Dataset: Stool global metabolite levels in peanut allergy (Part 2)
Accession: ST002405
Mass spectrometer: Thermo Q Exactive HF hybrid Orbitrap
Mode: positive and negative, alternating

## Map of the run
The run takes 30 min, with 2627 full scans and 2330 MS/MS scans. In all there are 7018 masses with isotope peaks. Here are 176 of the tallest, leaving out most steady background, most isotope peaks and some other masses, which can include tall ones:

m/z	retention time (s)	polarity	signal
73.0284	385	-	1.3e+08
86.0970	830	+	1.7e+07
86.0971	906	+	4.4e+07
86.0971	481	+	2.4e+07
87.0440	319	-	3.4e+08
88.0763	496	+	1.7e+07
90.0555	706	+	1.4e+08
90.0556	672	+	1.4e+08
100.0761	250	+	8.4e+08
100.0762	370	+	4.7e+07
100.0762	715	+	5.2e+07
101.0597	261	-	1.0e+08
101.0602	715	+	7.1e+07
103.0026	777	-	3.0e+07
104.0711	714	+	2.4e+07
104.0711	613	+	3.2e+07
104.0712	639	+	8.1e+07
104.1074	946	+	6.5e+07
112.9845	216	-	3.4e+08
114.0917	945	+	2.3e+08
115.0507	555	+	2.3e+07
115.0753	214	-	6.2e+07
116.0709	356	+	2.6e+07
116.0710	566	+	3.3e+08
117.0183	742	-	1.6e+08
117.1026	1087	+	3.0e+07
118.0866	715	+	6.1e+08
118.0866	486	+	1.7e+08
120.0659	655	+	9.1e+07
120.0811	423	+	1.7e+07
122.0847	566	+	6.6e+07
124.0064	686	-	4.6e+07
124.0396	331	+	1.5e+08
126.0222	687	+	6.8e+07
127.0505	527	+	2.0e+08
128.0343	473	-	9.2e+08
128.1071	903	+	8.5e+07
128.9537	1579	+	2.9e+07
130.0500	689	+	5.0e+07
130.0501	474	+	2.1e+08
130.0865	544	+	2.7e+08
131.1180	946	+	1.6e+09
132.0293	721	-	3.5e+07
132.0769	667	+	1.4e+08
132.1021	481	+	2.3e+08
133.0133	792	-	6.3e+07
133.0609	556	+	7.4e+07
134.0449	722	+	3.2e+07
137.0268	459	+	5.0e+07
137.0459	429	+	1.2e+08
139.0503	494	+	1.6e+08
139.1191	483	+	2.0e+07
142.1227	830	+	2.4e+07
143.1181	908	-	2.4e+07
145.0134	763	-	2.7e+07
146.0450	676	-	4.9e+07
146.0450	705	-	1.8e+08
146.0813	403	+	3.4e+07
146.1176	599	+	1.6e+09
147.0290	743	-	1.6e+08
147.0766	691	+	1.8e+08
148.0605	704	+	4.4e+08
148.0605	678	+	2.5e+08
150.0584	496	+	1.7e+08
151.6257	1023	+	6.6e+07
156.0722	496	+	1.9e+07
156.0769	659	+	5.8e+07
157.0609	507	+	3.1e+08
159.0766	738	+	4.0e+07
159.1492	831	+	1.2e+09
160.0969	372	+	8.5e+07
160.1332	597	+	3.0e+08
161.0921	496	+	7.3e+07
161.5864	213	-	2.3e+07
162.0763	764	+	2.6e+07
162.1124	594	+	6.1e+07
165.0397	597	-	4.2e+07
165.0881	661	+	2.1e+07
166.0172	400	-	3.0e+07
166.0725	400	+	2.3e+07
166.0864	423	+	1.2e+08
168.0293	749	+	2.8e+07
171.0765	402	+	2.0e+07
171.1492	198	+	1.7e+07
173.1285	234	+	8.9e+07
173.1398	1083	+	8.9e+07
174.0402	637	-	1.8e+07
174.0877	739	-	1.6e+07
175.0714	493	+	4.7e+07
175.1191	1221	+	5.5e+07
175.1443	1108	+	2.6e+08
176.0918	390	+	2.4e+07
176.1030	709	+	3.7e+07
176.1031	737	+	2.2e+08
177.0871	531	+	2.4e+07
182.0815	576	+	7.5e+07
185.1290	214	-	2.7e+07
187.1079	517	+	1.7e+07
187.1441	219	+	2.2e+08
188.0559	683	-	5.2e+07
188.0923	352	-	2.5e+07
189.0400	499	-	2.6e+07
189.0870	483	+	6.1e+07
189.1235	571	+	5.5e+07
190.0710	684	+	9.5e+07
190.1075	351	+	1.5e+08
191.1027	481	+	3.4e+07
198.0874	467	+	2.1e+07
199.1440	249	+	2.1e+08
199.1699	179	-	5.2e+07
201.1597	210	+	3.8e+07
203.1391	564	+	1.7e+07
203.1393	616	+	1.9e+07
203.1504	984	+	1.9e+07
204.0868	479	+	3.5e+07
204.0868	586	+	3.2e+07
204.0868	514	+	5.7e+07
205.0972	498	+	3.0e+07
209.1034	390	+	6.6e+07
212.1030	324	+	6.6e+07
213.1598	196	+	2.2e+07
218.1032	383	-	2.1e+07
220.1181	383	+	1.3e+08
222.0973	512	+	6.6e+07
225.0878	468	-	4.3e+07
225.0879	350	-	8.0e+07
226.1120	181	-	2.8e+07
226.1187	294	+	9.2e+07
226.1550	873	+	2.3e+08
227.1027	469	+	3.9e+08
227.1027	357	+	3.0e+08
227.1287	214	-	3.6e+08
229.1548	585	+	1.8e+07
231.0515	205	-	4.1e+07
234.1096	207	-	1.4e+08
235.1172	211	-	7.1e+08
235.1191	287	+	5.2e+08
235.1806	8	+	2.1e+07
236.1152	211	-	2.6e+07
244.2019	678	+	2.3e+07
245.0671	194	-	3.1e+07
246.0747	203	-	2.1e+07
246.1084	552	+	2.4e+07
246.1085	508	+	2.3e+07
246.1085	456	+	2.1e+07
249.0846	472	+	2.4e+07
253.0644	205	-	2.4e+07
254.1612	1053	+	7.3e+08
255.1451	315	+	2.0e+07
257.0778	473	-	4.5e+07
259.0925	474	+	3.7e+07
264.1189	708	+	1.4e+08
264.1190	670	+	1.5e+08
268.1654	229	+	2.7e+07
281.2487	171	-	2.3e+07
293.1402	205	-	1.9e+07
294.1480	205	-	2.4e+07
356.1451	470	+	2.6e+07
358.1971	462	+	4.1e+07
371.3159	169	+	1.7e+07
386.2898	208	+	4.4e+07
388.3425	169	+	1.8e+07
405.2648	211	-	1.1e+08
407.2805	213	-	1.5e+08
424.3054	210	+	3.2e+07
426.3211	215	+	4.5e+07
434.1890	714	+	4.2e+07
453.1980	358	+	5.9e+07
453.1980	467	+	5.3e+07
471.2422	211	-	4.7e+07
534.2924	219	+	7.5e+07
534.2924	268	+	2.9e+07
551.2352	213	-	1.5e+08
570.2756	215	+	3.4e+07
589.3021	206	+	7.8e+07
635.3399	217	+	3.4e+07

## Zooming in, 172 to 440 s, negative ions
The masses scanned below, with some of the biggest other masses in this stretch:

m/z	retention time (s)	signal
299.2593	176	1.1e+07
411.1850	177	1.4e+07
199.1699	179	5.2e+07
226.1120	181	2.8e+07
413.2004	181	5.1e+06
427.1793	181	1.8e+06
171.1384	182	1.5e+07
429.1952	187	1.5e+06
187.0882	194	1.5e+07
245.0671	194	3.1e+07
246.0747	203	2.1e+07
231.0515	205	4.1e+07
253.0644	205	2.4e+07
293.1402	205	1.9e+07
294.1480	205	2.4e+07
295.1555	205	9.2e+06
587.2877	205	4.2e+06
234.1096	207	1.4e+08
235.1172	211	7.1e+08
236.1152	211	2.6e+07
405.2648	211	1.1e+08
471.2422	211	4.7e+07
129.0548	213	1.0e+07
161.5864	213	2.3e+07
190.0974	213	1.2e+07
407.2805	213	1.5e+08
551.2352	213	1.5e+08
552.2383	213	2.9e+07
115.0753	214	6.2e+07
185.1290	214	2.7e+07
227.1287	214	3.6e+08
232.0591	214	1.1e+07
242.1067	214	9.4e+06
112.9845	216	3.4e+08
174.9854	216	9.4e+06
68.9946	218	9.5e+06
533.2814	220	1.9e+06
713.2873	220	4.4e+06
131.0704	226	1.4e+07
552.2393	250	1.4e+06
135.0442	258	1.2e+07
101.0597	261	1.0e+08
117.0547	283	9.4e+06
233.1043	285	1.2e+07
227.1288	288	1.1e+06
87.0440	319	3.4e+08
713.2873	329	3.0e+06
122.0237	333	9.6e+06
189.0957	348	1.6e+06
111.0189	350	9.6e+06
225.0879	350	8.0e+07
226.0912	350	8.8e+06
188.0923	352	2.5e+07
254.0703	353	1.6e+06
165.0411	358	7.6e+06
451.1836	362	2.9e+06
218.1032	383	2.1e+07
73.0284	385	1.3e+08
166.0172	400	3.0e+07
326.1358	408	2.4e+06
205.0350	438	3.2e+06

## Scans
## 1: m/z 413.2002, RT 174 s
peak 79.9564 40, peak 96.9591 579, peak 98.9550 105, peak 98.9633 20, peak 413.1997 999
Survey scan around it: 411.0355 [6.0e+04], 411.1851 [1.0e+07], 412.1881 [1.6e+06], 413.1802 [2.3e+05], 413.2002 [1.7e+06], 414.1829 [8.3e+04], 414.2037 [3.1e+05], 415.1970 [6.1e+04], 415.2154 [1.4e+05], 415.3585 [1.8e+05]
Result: Best ion formula, uncertain: C21H33O6S-. This ion alone may not settle the call.

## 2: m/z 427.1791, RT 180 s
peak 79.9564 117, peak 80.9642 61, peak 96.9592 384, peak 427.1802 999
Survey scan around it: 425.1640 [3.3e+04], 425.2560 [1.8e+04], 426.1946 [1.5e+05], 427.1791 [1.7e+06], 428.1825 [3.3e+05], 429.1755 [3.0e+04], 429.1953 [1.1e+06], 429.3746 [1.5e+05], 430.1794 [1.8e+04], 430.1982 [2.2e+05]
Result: Composition C21H31O7S-; not identified further. This scan alone may not settle the call.

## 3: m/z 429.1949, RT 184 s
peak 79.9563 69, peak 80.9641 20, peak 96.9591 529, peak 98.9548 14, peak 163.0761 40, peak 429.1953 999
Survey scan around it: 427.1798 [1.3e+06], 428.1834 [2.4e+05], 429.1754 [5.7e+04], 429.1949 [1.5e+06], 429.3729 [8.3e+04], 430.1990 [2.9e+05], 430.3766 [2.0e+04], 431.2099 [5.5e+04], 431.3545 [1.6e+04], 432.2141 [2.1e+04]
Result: Likely formula C21H34O7S ([M-H]-, ion C21H33O7S-).

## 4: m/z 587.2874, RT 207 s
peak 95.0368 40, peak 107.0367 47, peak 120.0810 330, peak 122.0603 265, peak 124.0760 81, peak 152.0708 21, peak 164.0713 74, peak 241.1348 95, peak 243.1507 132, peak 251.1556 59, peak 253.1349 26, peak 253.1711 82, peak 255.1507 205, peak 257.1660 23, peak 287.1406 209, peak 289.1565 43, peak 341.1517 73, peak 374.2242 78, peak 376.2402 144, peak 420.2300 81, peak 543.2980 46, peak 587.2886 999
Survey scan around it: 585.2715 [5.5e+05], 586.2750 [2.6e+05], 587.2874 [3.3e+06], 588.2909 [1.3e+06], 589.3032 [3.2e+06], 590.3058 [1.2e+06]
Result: Likely formula C33H40N4O6 ([M-H]-, ion C33H39N4O6-). Estimated probability 0.95. Class: Tetrapyrroles and derivatives.
Fragment ions:
107.0367 = C4H3N4-
122.0603 = C5H6N4-•
124.0760 = C5H8N4-•
164.0713 = C9H10NO2-
241.1348 = C15H17N2O-
243.1507 = C15H19N2O-
251.1556 = C17H19N2-
253.1349 = C16H17N2O-
253.1711 = C17H21N2-
255.1507 = C16H19N2O-
257.1660 = C16H21N2O-
287.1406 = C16H19N2O3-
289.1565 = C16H21N2O3-
341.1517 = C19H21N2O4-
374.2242 = C24H28N3O-
376.2402 = C24H30N3O-
420.2300 = C25H30N3O3-
543.2980 = C32H39N4O4- (loss of CO2)
587.2886 = C33H39N4O6- (precursor)

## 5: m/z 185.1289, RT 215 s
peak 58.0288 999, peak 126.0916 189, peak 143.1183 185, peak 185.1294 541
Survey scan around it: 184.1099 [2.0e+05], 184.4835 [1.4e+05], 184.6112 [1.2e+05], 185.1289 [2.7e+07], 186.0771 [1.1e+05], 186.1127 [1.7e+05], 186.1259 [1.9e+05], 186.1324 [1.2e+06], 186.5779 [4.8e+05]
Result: Likely formula C9H18N2O2 ([M-H]-, ion C9H17N2O2-).

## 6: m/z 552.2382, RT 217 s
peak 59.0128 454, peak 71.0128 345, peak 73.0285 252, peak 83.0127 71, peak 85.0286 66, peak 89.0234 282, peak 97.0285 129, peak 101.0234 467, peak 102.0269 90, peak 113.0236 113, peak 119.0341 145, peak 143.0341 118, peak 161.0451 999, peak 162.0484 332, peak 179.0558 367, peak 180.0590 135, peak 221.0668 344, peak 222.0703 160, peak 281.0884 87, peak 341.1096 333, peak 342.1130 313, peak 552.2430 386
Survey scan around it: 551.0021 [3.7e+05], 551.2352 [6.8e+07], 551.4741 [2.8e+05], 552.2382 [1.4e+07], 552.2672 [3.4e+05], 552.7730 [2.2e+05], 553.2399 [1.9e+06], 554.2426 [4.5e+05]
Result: Tentative formulas, best first: C26H38N3O8S- 0.13.

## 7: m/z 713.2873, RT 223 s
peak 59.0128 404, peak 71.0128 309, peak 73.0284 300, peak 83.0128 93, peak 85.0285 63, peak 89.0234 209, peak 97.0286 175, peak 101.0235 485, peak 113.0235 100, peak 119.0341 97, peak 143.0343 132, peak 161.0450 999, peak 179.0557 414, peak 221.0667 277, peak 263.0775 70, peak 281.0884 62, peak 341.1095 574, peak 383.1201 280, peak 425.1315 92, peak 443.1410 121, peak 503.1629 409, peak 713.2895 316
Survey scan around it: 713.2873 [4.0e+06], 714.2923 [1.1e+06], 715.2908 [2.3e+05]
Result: Tentative formulas, best first: C24H50N4O18P- 0.15.

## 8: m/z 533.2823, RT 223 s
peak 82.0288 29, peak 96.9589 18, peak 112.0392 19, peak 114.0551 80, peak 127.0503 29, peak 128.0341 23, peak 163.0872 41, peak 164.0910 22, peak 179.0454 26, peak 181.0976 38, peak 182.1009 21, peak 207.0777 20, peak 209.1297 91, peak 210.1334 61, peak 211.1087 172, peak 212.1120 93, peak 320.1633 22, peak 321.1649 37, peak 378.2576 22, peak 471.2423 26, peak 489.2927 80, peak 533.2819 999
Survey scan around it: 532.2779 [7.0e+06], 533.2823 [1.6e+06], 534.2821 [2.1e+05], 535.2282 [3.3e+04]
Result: Composition C26H38N5O7-; not identified further. Estimated probability 0.97. Class: Polypeptides. What was isolated is the M+1 isotope of that ion.

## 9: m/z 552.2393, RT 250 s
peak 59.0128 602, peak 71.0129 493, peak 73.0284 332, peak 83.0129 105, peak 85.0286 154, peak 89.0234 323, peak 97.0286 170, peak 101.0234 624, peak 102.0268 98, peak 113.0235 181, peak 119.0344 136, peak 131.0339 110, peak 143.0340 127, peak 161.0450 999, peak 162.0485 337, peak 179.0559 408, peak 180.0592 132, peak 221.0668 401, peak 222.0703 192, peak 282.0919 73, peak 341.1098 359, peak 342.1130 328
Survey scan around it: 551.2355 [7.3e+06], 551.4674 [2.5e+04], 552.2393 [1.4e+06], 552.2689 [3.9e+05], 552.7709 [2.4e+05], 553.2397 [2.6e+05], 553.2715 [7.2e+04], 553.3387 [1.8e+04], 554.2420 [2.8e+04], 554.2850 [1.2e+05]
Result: Best ion formula, uncertain: C24H39O14-. What was isolated is the M+1 isotope of that ion.

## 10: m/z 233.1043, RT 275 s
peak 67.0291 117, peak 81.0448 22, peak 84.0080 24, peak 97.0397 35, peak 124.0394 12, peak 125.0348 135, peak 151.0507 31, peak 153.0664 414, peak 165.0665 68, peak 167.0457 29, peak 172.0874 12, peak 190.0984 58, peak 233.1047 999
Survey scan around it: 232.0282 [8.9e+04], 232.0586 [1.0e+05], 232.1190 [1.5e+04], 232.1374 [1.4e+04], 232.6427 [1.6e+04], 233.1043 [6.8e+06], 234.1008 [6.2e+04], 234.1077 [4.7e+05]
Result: [M-H]- of C11H14N4O2; best candidate, uncertain: Cyclo(his-pro), O=C1C(Cc2cnc[nH]2)N=C(O)C2CCCN12. The call may need more than this one scan. Estimated probability 0.53.
Fragment ions:
151.0507 = C7H7N2O2- (loss of C4H6N2)
153.0664 = C7H9N2O2- (loss of C4H4N2)
165.0665 = C8H9N2O2- (loss of C3H4N2)
190.0984 = C10H12N3O- (loss of HNCO)
233.1047 = C11H13N4O2- (precursor)
Candidates for C11H14N4O2 [M-H]-, with the chance of each:
Cyclo(his-pro), O=C1C(Cc2cnc[nH]2)N=C(O)C2CCCN12, p=53%
C=C1NC(=O)C(Cc2cnc[nH]2)N(CC)C1=O (in silico), p=3%
none of these, p=44%

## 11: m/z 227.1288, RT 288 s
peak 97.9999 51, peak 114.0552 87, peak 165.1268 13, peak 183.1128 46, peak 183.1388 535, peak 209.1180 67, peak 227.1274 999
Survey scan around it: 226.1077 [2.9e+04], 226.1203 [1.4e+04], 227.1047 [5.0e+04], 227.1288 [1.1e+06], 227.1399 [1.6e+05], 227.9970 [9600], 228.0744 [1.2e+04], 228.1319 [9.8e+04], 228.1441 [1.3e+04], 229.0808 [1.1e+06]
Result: Tentative formulas, best first: C12H19O4- 0.90. If right, neutral C12H20O4, [M-H]-. Assuming C12H19O4-: assigned ions: 209.1180 C12H17O3-, 183.1388 C11H19O2-. Losses from the precursor: H2O to 209.1180, CO2 to 183.1388.

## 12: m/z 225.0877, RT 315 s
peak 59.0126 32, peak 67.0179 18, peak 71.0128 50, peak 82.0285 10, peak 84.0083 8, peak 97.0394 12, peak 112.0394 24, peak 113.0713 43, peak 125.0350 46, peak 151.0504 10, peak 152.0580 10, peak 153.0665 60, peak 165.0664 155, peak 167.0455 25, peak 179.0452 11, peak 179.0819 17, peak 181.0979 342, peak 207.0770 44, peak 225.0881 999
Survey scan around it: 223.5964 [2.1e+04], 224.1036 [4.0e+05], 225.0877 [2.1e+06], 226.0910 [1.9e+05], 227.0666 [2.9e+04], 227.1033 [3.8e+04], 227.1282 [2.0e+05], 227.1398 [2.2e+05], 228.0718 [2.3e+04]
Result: Tentative formulas, best first: C10H13N2O4- 0.85. Assuming C10H13N2O4-: fragment formulas: 207.0770 C10H11N2O3-, 181.0979 C9H13N2O2-, 179.0819 C9H11N2O2-, 167.0455 C7H7N2O3-, 165.0664 C8H9N2O2-, 153.0665 C7H9N2O2-, 125.0350 C5H5N2O2-, 113.0713 C5H9N2O-. Losses from the precursor: H2O to 207.0770, CO2 to 181.0979, C2H4O2 to 165.0664.

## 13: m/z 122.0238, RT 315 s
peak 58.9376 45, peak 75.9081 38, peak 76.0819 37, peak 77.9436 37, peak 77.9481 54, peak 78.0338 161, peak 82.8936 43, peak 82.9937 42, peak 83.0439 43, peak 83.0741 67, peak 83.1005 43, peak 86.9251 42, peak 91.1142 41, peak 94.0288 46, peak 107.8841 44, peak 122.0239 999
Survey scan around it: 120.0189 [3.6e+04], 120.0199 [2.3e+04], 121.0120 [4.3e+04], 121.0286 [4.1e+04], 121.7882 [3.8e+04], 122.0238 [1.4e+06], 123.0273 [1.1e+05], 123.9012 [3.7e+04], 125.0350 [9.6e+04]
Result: Losses from the precursor: CO to 94.0288, CO2 to 78.0338.

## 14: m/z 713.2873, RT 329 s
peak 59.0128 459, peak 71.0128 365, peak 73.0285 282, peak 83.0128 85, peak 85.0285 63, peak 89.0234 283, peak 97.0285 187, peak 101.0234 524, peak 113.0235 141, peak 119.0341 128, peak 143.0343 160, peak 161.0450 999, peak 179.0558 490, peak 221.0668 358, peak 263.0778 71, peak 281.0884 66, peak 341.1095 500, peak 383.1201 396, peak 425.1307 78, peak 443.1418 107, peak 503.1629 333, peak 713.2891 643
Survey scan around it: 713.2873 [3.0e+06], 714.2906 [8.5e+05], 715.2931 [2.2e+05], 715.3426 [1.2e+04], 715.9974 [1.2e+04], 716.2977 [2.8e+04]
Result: Tentative formulas, best first: C24H50N4O18P- 0.11.

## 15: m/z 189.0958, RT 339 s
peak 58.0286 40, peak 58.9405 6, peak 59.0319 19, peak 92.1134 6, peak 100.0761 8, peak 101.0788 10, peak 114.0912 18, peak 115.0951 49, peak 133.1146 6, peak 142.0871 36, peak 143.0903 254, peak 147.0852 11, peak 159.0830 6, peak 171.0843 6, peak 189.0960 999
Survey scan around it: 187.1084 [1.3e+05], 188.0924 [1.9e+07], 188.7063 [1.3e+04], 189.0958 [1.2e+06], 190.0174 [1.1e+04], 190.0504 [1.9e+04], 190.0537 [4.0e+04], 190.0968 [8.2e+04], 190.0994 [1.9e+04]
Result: Tentative formulas, best first: C9H17O2S- 0.68. Assuming C9H17O2S-: peaks explained: 147.0852 C7H15OS-, 143.0903 C8H15S-. Losses from the precursor: CH2O2 to 143.0903.

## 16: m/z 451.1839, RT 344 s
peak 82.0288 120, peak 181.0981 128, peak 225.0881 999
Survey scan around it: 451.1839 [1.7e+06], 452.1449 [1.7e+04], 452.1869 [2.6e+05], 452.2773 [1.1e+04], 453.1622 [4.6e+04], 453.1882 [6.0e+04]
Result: Best ion formula, uncertain: C20H27N4O8-. This ion alone may not settle the call. Estimated probability 0.81.
Fragment ions:
181.0981 = C9H13N2O2-
225.0881 = C10H13N2O4-

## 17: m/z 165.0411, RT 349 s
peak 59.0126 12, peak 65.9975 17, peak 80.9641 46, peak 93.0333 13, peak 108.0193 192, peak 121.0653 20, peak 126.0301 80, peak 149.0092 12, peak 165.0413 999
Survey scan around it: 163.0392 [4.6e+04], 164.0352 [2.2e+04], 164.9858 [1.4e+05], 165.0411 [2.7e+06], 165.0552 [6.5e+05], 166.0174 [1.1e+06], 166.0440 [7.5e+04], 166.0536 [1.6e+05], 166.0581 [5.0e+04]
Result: Composition C6H5N4O2-; not identified further.

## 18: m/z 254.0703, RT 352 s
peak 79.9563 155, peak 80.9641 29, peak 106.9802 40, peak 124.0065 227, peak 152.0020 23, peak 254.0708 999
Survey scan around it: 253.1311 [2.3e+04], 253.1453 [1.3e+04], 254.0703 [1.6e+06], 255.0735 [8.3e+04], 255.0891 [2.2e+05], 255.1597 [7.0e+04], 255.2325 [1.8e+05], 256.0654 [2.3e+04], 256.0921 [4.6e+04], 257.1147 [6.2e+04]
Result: Likely formula C8H17NO6S ([M-H]-, ion C8H16NO6S-).

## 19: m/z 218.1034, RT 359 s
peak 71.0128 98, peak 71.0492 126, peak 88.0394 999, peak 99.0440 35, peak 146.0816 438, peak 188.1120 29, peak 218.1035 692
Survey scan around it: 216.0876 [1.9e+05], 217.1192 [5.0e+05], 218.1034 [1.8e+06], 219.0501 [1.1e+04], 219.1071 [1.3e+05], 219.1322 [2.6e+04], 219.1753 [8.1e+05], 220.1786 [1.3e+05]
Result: Composition C9H16NO5-; not identified further.

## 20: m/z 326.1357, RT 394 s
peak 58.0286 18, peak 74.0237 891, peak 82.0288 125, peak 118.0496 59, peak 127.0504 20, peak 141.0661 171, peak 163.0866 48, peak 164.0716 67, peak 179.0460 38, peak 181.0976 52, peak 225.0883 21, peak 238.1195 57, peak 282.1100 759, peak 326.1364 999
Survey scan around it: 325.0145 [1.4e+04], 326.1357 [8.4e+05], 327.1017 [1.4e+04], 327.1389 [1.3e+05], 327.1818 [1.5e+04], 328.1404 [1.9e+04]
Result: Likely formula C14H21N3O6 ([M-H]-, ion C14H20N3O6-).

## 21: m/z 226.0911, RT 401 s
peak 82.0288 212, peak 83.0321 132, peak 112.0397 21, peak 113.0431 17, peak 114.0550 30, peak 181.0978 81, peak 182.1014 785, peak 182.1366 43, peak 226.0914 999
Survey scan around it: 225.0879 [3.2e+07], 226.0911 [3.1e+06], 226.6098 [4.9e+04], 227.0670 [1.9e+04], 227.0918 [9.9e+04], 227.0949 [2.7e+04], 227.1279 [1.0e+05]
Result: Tentative formulas, best first: C11H16NO2S- 0.30. Losses from the precursor: CO2 to 182.1014.

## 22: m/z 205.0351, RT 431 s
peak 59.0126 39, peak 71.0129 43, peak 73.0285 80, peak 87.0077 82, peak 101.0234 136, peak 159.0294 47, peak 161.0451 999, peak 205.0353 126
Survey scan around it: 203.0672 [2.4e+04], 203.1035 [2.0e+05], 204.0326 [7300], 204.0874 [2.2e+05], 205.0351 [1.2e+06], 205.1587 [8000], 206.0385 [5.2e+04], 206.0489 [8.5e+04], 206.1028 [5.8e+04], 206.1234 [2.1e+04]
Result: Tentative formulas, best first: C7H9O7- 0.93. Assuming C7H9O7-: assigned product ions: 161.0451 C6H9O5-, 159.0294 C6H7O5-. Losses from the precursor: CO2 to 161.0451.

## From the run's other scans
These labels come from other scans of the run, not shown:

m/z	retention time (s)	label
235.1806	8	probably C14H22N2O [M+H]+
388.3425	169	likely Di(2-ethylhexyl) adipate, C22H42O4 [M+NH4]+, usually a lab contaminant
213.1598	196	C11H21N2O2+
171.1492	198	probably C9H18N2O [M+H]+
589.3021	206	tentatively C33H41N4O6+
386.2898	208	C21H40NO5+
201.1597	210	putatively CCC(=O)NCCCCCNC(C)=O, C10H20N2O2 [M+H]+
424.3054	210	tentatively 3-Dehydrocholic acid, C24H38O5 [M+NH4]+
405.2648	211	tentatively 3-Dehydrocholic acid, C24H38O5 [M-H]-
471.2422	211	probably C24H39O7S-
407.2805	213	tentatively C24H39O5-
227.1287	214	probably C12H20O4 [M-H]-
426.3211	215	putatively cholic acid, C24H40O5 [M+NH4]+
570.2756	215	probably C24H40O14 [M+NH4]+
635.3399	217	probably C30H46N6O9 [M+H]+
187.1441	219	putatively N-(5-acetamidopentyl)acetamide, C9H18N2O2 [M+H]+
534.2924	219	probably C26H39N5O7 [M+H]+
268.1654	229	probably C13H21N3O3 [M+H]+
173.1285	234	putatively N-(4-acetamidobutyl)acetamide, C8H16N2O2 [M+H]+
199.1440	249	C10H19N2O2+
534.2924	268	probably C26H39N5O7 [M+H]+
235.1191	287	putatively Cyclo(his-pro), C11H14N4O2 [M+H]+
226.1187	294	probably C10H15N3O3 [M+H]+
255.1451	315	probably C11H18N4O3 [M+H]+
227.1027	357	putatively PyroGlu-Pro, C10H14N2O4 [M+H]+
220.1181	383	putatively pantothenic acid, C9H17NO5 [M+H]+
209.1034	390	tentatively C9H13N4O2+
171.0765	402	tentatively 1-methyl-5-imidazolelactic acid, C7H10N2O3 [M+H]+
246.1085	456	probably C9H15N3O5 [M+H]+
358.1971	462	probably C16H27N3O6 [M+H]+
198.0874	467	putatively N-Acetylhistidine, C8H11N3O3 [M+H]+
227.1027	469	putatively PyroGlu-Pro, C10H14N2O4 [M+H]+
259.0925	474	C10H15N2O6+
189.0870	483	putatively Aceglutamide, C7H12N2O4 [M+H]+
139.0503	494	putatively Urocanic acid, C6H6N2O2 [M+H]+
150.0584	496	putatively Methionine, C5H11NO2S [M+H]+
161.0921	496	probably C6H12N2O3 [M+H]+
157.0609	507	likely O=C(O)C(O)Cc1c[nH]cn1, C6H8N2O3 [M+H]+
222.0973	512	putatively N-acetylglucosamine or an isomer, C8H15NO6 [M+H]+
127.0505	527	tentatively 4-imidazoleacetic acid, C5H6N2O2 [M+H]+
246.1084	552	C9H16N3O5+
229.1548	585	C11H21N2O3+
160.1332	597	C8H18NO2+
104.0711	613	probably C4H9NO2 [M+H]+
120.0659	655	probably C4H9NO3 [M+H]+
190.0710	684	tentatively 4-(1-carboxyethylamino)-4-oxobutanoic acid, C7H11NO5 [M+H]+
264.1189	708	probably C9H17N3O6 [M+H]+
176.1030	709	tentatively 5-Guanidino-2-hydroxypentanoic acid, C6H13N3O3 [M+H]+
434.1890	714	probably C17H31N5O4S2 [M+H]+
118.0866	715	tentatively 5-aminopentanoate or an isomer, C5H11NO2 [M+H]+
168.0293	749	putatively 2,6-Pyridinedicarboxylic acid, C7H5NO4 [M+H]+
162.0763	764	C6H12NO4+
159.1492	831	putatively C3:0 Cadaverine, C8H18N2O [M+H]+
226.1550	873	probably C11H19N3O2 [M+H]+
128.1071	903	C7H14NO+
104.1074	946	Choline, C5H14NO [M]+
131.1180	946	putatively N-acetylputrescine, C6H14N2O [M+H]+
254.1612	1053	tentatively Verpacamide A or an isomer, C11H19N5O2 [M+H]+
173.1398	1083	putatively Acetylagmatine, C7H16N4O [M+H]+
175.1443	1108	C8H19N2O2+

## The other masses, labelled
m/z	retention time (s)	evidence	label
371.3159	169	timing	probably [M+H]+ of the molecule that gives 388.3425 (likely Di(2-ethylhexyl) adipate), usually a lab contaminant
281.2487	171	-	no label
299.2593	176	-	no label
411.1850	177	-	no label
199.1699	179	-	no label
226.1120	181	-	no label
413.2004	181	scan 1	tentatively C21H33O6S-
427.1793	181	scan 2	probably C21H31O7S-
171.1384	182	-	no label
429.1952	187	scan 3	probably C21H34O7S [M-H]-
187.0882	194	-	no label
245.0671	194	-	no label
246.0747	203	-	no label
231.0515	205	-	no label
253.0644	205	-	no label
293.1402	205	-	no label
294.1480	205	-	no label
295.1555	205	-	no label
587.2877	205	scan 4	probably C33H40N4O6 [M-H]-
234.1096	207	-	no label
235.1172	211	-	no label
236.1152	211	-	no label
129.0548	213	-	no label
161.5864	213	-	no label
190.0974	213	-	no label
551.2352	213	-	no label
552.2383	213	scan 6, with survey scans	probably an isotope peak of 551.2352
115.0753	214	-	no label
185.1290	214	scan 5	probably C9H18N2O2 [M-H]-
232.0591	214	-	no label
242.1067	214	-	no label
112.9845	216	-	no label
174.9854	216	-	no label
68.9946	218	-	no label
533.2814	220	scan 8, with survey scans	probably an isotope peak of 532.2781
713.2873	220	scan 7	no label
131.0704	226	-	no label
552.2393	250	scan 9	perhaps an isotope peak of C24H39O14-
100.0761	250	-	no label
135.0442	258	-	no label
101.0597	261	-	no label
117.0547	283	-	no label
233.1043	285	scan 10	tentatively Cyclo(his-pro), C11H14N4O2 [M-H]-
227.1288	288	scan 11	no label
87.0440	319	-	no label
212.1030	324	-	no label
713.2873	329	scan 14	no label
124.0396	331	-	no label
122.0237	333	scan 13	no label
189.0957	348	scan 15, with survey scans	probably an isotope peak of 188.0923
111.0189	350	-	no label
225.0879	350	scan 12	no label
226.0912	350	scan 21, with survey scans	probably an isotope peak of 225.0879
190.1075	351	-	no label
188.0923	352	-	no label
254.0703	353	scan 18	probably C8H17NO6S [M-H]-
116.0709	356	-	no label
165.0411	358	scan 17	probably C6H5N4O2-
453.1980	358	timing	probably [2M+H]+ of the molecule that gives 227.1027 (putatively PyroGlu-Pro)
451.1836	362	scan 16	tentatively C20H27N4O8-
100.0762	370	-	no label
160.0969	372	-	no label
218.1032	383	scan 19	probably C9H16NO5-
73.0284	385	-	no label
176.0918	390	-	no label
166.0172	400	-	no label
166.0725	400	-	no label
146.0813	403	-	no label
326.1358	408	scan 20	probably C14H21N3O6 [M-H]-
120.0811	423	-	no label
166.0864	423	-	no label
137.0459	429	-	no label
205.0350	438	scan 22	no label
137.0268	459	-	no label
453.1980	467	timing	probably [2M+H]+ of the molecule that gives 227.1027 (putatively PyroGlu-Pro)
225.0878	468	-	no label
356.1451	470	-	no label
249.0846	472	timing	probably [M+Na]+ of the molecule that gives 227.1027 (putatively PyroGlu-Pro)
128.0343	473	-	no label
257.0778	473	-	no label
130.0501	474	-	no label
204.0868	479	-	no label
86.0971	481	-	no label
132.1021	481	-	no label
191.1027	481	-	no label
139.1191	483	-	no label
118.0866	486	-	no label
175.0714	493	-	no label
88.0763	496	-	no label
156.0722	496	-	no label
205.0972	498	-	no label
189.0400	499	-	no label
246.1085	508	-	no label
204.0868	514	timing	probably [M+H-H2O]+ of the molecule that gives 222.0973 (putatively N-acetylglucosamine or an isomer)
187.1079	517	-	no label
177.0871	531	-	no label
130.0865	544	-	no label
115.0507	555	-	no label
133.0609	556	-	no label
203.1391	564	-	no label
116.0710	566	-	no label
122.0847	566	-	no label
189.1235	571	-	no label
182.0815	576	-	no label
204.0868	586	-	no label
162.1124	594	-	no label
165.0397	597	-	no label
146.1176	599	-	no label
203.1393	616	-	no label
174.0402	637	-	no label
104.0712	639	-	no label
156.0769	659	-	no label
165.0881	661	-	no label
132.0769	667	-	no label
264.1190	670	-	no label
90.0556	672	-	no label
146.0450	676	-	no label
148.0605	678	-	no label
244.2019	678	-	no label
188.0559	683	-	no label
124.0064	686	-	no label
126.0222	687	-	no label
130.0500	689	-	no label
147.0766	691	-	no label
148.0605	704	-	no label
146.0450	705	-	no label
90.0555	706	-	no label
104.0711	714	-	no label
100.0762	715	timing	probably [M+H-H2O]+ of the molecule that gives 118.0866 (tentatively 5-aminopentanoate or an isomer)
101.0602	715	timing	probably [M+H-NH3]+ of the molecule that gives 118.0866 (tentatively 5-aminopentanoate or an isomer)
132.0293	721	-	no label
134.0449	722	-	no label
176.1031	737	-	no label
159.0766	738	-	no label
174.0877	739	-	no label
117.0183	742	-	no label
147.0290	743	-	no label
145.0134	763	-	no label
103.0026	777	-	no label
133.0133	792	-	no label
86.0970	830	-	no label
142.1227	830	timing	probably [M+H-NH3]+ of the molecule that gives 159.1492 (putatively C3:0 Cadaverine)
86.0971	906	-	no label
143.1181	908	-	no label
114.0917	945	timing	probably [M+H-NH3]+ of the molecule that gives 131.1180 (putatively N-acetylputrescine)
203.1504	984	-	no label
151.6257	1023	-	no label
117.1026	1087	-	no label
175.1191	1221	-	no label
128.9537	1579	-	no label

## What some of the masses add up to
- At 169 s, 2 masses probably come from one molecule, likely Di(2-ethylhexyl) adipate (C22H42O4), usually a lab contaminant: 388.3425 [M+NH4]+ and 371.3159 [M+H]+.
- At 357 s, 2 masses probably come from one molecule, putatively PyroGlu-Pro (C10H14N2O4): 227.1027 [M+H]+ and 453.1980 [2M+H]+.
- At 469 s, 3 masses probably come from one molecule, putatively PyroGlu-Pro (C10H14N2O4): 227.1027 [M+H]+, 249.0846 [M+Na]+ and 453.1980 [2M+H]+.
- At 512 s, 2 masses probably come from one molecule, putatively N-acetylglucosamine or an isomer (C8H15NO6): 222.0973 [M+H]+ and 204.0868 [M+H-H2O]+.
- At 715 s, 3 masses probably come from one molecule, tentatively 5-aminopentanoate or an isomer (C5H11NO2): 118.0866 [M+H]+, 100.0762 [M+H-H2O]+ and 101.0602 [M+H-NH3]+.
- At 831 s, 2 masses probably come from one molecule, putatively C3:0 Cadaverine (C8H18N2O): 159.1492 [M+H]+ and 142.1227 [M+H-NH3]+.
- At 946 s, 2 masses probably come from one molecule, putatively N-acetylputrescine (C6H14N2O): 131.1180 [M+H]+ and 114.0917 [M+H-NH3]+.